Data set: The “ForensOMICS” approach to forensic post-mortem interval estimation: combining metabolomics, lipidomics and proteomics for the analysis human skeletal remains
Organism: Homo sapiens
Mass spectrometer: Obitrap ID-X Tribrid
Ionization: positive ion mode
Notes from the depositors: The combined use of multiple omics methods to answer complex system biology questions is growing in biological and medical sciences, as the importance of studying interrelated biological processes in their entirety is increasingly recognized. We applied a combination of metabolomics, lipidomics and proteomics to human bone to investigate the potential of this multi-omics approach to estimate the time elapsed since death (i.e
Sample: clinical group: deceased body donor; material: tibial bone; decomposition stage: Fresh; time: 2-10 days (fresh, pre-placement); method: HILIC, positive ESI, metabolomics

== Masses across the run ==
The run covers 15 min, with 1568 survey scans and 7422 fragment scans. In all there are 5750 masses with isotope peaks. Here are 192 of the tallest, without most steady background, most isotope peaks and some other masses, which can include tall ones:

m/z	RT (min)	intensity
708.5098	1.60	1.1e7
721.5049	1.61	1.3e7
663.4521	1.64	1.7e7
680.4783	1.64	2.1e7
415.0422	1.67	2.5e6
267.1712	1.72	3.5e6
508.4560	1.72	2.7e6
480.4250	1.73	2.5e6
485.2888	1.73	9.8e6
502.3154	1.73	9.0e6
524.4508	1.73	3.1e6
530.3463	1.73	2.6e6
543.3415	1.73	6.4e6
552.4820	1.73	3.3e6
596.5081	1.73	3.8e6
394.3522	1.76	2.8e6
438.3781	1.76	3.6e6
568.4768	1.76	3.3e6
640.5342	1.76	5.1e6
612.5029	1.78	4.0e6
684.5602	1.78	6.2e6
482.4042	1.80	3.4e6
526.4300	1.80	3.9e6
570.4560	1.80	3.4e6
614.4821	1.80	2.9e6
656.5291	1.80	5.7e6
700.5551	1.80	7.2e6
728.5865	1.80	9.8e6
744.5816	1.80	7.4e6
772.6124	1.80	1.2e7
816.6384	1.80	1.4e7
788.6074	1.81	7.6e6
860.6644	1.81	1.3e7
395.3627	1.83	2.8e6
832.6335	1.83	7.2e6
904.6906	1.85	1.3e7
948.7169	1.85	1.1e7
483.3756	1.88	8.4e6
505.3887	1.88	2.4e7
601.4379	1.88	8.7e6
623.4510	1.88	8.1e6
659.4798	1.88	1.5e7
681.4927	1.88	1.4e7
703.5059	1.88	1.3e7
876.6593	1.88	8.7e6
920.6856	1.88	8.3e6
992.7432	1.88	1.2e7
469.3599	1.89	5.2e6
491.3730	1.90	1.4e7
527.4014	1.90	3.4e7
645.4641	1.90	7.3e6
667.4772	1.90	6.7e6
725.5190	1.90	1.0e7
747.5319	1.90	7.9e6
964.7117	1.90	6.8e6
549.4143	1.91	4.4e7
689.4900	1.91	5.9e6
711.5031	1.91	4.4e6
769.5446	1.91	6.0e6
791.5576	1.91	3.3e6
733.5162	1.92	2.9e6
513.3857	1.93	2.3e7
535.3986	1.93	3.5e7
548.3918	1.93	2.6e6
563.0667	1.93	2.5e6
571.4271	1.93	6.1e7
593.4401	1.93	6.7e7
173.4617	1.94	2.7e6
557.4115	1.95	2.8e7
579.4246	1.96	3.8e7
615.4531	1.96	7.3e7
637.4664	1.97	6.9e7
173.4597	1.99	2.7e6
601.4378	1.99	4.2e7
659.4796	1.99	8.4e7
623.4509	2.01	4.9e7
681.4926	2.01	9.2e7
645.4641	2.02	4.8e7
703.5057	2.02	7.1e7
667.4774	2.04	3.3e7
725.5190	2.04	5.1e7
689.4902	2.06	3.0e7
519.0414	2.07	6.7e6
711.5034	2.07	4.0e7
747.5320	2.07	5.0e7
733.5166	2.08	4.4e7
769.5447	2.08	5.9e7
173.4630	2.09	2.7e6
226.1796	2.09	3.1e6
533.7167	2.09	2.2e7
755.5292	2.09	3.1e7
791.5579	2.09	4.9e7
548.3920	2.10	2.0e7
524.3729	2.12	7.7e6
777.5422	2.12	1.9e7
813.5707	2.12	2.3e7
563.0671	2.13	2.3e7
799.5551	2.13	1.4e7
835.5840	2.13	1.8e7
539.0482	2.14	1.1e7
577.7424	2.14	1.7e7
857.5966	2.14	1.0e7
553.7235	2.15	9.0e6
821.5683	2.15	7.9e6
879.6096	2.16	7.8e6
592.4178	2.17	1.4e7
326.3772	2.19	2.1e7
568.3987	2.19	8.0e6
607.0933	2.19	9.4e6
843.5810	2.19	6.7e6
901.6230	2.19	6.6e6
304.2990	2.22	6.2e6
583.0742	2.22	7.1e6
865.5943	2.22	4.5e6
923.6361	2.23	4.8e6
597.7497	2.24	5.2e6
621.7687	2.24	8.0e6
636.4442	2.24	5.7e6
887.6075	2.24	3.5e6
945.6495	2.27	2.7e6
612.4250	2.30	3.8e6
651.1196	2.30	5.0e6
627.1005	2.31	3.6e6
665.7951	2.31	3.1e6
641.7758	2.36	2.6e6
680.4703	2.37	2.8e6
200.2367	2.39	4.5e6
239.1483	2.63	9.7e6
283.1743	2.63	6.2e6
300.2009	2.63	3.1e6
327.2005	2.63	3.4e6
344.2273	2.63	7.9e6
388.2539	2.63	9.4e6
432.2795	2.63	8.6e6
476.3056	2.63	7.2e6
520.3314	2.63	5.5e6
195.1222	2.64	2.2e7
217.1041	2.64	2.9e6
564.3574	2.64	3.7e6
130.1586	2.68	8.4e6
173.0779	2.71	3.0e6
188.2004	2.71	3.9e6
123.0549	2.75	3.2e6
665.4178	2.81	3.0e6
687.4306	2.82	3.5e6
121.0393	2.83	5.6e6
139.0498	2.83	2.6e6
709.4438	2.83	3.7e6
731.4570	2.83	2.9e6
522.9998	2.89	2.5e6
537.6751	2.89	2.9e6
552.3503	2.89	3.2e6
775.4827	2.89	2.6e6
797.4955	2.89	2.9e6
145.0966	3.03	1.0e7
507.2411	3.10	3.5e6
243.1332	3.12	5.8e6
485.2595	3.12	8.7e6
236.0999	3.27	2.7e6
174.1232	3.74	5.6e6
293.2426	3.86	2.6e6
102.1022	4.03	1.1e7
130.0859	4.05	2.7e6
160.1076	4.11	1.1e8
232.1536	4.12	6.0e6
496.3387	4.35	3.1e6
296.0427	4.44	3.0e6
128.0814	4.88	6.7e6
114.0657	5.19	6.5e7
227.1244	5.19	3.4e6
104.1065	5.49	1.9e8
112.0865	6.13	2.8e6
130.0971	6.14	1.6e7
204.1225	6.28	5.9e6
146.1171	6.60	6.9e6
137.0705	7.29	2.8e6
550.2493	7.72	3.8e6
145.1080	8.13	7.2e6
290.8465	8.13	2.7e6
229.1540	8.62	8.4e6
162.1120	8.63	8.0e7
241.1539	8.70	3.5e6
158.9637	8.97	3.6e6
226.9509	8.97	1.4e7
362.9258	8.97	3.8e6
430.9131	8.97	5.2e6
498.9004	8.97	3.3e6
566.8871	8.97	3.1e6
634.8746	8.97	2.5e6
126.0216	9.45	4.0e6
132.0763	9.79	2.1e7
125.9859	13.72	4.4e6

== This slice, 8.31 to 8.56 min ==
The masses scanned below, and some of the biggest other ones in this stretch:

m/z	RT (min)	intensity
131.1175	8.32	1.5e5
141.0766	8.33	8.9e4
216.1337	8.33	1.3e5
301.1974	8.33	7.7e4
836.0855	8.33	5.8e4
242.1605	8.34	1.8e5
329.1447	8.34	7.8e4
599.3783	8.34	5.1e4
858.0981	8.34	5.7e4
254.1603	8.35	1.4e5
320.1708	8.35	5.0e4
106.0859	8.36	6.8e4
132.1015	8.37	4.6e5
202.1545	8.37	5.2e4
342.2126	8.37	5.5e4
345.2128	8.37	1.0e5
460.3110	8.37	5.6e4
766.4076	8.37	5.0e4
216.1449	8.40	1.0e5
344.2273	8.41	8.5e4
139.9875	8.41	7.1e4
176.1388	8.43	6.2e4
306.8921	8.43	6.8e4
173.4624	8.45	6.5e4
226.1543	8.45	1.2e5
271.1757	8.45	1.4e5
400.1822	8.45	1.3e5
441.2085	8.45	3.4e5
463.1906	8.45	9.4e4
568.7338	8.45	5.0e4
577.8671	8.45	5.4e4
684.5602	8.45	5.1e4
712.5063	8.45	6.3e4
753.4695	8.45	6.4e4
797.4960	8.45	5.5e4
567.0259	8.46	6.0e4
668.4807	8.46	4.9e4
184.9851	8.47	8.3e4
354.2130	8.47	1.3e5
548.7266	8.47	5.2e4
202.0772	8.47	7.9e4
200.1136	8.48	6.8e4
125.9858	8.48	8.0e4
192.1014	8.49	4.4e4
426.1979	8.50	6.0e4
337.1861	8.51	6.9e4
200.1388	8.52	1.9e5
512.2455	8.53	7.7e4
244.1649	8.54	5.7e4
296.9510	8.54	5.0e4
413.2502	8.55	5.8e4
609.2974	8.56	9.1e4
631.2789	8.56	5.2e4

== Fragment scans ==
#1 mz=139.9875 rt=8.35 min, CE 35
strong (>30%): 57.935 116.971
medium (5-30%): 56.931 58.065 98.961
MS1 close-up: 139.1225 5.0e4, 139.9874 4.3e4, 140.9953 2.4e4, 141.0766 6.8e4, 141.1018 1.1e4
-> Reads as inorganic or metal-containing ion. Confidence 0.80.

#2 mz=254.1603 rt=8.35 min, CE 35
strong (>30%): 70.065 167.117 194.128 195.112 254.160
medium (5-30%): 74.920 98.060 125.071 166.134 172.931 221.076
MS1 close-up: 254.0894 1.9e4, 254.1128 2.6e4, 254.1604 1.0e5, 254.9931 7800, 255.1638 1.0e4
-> Tentatively Verpacamide A, NC(N)=NCCCC1NC(=O)C2CCCN2C1=O or a related isomer (C11H19N5O2, [M+H]+). Confidence 0.67. Likely class: Carboxylic acids and derivatives.

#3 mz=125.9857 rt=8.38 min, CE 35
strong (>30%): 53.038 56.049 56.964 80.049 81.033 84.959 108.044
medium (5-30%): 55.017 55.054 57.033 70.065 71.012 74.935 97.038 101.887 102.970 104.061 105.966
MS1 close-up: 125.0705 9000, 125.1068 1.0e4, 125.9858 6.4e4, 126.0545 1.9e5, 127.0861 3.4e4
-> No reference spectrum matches. No confident formula. The spectrum may be mixed.

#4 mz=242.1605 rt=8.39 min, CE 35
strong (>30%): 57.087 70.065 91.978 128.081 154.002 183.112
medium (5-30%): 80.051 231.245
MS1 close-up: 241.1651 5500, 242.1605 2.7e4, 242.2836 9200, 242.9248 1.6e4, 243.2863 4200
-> Ion C10H20N5O2+, likely [M+H]+ of C10H19N5O2; structure open. This scan alone may not settle the call. Confidence 0.91.
Structure candidates for C10H19N5O2 [M+H]+, most likely first:
- NC(=O)C1CCCN1C(=O)CCCN=C(N)N (in silico), p=0.14
- NC(N)=NCCCC(=O)NC(=O)C1CCCN1 (in silico), p=0.04
- something else, p=0.82

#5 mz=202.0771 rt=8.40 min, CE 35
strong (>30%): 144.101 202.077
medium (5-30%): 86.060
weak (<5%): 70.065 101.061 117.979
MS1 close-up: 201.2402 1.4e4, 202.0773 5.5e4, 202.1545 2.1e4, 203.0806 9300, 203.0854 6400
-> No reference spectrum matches. No confident formula.

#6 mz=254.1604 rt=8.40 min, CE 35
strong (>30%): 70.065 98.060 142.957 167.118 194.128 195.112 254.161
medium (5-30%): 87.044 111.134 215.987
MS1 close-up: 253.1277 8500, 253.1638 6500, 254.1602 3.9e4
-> Tentatively Verpacamide A, NC(N)=NCCCC1NC(=O)C2CCCN2C1=O or a related isomer (C11H19N5O2, [M+H]+). Confidence 0.62. Likely class: Carboxylic acids and derivatives.

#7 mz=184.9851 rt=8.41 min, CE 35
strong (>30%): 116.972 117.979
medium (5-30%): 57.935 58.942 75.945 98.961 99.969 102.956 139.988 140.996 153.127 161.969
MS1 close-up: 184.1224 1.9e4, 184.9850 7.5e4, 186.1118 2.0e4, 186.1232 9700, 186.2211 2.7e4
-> Reads as inorganic or metal-containing ion. Confidence 0.80.

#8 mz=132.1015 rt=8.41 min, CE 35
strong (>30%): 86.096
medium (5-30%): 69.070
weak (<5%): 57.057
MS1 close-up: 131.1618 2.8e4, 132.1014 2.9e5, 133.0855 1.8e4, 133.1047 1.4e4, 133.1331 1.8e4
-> Likely Isoleucine, CCC(C)C(N)C(=O)O or a close isomer (C6H13NO2, [M+H]+). Confidence 0.83. Likely class: Carboxylic acids and derivatives.

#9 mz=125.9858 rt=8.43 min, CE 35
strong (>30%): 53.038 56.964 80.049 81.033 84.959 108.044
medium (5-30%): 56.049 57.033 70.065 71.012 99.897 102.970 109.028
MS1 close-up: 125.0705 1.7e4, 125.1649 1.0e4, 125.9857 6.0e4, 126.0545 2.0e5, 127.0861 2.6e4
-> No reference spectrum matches. No confident formula. The spectrum may be mixed.

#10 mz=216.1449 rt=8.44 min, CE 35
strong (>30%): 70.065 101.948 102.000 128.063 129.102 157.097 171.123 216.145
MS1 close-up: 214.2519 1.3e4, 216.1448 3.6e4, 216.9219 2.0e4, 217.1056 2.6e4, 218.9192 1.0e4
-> Best ion formula, uncertain: C8H18N5O2+. Confidence 0.68.
Structure candidates for C8H17N5O2 [M+H]+, most likely first:
- 2-[3-[(3S)-2-oxo-1,4,5-oxadiazepan-3-yl]propyl]guanidine, NC(N)=NCCCC1NNCCOC1=O, p=0.06
- CC(=NO)C(=O)NCCCCNC(=N)N (in silico), p=0.04
- 5-(diaminomethylideneamino)-2-formamidohexanamide, CC(CCC(NC=O)C(N)=O)N=C(N)N, p=0.03
- something else, p=0.87

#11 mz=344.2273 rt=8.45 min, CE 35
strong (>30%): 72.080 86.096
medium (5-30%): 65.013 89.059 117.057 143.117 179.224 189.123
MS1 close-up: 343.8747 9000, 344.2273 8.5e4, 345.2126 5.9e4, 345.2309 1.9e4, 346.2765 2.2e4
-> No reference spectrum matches. No confident formula.

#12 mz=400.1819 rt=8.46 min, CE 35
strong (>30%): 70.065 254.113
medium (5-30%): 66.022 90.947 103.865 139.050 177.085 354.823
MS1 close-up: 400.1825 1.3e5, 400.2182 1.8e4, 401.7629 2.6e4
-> Ion C16H26N5O7+, likely [M+H]+ of C16H25N5O7; structure open. Confidence 0.72.

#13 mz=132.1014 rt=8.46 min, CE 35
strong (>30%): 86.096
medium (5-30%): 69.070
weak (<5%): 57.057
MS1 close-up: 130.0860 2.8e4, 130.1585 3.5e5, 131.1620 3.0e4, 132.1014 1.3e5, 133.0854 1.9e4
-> Likely Isoleucine, CCC(C)C(N)C(=O)O or a close isomer (C6H13NO2, [M+H]+). Confidence 0.83. Likely class: Carboxylic acids and derivatives.

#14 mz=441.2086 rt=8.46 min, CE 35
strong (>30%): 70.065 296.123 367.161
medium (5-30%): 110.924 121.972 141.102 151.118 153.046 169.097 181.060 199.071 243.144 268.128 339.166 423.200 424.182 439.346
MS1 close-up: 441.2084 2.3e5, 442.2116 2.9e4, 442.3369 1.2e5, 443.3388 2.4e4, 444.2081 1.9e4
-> Best ion formula, uncertain: C18H29N6O7+. Another ion of the same compound would help confirm this. Confidence 0.64.

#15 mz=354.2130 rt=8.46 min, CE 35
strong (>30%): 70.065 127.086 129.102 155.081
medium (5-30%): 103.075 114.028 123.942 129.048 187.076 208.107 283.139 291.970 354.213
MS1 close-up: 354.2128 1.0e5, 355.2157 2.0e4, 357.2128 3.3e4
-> Assigned ions: 155.081 C7H11N2O2+, 129.102 C6H13N2O+, 127.086 C6H11N2O+, 70.065 C4H8N+. Ion C16H28N5O4+, likely [M+H]+ of C16H27N5O4; structure open. Confidence 0.91.
Structure candidates for C16H27N5O4 [M+H]+, most likely first:
- CC(NC(=O)C1CCCN1C(=O)CN)C(=O)NCC(=O)N1CCCC1 (in silico), p=0.09
- CNC(=O)C1CCCN1C(=O)C(C)NC(=O)C1CCCN1C(=O)CN (in silico), p=0.03
- something else, p=0.88

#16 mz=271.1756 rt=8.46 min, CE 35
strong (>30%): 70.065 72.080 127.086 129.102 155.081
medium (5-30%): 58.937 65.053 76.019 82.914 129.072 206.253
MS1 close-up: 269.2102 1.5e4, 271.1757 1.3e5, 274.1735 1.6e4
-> Ion C12H23N4O3+, likely [M+H]+ of C12H22N4O3; structure open. Confidence 0.85.
Structure candidates for C12H22N4O3 [M+H]+, most likely first:
- CC(C)C(NC(=O)CNC(=O)C1CCCN1)C(N)=O (in silico), p=0.09
- CC(C)C(NC(=O)C1CCCN1C(=O)CN)C(N)=O (in silico), p=0.06
- something else, p=0.85

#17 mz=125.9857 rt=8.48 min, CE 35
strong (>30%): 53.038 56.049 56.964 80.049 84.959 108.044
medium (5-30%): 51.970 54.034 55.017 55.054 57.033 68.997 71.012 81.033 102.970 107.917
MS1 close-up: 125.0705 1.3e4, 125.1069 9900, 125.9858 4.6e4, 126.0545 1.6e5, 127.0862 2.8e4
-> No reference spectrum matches. No confident formula. The spectrum may be mixed.

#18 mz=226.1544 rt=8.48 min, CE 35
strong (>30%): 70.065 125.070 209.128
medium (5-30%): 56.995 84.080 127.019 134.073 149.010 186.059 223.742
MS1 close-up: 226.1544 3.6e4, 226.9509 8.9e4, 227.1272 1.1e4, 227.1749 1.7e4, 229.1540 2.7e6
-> Best ion formula, uncertain: C11H20N3O2+. Confidence 0.89.

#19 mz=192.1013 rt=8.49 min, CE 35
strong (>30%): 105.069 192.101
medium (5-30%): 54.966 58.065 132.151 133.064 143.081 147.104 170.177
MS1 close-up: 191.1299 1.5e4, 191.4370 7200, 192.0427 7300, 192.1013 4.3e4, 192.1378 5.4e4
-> The ion is C11H14NO2+. Confidence 0.97.

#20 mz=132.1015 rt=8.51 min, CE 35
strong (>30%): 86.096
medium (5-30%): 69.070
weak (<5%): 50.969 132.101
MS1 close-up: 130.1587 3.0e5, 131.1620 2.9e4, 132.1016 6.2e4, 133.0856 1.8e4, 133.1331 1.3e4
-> Assigned ions: 86.096 C5H12N+, 69.070 C5H9+. Ion C6H14NO2+, likely [M+H]+ of C6H13NO2; structure open. Confidence 0.78. Likely class: Carboxylic acids and derivatives.
Structure candidates for C6H13NO2 [M+H]+, most likely first:
- Isoleucine, CCC(C)C(N)C(=O)O, p=0.41
- Leucine, CC(C)CC(N)C(=O)O, p=0.10
- 2-hydroxy-3-methylpentanamide, CCC(C)C(O)C(N)=O, p=0.07
- something else, p=0.42

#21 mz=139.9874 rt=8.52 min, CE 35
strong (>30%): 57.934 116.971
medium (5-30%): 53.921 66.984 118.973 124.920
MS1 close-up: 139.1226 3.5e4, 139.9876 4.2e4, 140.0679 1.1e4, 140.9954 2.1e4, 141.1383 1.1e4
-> Reads as inorganic or metal-containing ion. Confidence 0.65.

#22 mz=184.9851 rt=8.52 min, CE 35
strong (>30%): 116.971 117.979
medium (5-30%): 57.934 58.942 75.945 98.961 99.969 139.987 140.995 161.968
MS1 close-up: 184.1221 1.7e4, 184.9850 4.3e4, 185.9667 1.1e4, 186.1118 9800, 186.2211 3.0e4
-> Reads as inorganic or metal-containing ion. Confidence 0.80.

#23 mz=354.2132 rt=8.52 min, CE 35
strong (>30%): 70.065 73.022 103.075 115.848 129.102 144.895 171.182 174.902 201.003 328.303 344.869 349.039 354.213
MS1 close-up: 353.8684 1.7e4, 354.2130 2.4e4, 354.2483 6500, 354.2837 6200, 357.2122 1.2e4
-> The ion is C16H28N5O4+. This scan alone may not settle the call. Much of the strong signal is not assigned to this ion. The spectrum may be mixed.

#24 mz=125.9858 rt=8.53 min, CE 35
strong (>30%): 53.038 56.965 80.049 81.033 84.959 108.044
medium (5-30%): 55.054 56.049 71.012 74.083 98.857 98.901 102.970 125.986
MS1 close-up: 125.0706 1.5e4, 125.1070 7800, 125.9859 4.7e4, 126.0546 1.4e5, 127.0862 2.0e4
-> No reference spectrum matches. No confident formula. The spectrum may be mixed.

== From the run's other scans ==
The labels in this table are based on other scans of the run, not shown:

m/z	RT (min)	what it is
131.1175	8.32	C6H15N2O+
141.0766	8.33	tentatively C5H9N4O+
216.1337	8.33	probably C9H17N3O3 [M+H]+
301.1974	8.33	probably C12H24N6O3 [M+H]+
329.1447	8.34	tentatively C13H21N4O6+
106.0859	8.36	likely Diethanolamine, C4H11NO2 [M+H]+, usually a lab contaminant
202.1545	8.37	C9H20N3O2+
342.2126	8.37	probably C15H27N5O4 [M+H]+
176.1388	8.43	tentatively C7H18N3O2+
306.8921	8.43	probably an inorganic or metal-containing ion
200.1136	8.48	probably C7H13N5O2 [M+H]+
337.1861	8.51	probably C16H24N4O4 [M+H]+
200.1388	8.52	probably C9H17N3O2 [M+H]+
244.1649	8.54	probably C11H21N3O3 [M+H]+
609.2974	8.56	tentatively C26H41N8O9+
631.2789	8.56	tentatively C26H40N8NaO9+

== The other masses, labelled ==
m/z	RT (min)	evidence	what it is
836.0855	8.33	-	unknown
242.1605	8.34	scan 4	probably C10H19N5O2 [M+H]+
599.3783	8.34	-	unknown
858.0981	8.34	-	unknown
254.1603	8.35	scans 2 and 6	tentatively Verpacamide A or an isomer, C11H19N5O2 [M+H]+
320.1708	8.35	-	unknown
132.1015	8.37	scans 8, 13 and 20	likely Isoleucine or an isomer, C6H13NO2 [M+H]+
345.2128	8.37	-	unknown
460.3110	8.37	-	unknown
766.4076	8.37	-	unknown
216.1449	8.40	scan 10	tentatively C8H18N5O2+
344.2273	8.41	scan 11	unknown
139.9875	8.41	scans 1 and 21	probably an inorganic or metal-containing ion
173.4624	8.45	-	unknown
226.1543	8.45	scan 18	tentatively C11H20N3O2+
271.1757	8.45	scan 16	probably C12H22N4O3 [M+H]+
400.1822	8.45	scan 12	probably C16H25N5O7 [M+H]+
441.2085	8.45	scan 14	tentatively C18H29N6O7+
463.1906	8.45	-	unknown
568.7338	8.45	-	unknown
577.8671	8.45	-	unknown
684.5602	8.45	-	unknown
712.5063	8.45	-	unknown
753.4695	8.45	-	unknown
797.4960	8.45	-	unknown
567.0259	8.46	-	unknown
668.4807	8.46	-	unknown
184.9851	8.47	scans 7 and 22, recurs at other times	probably an inorganic or metal-containing ion (perhaps background, or a peak's tail)
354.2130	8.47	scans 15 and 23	probably C16H27N5O4 [M+H]+
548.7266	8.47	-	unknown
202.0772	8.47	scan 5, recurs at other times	unknown (perhaps background, or a peak's tail)
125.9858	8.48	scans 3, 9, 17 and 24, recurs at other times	unknown (perhaps background, or a peak's tail)
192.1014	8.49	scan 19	C11H14NO2+
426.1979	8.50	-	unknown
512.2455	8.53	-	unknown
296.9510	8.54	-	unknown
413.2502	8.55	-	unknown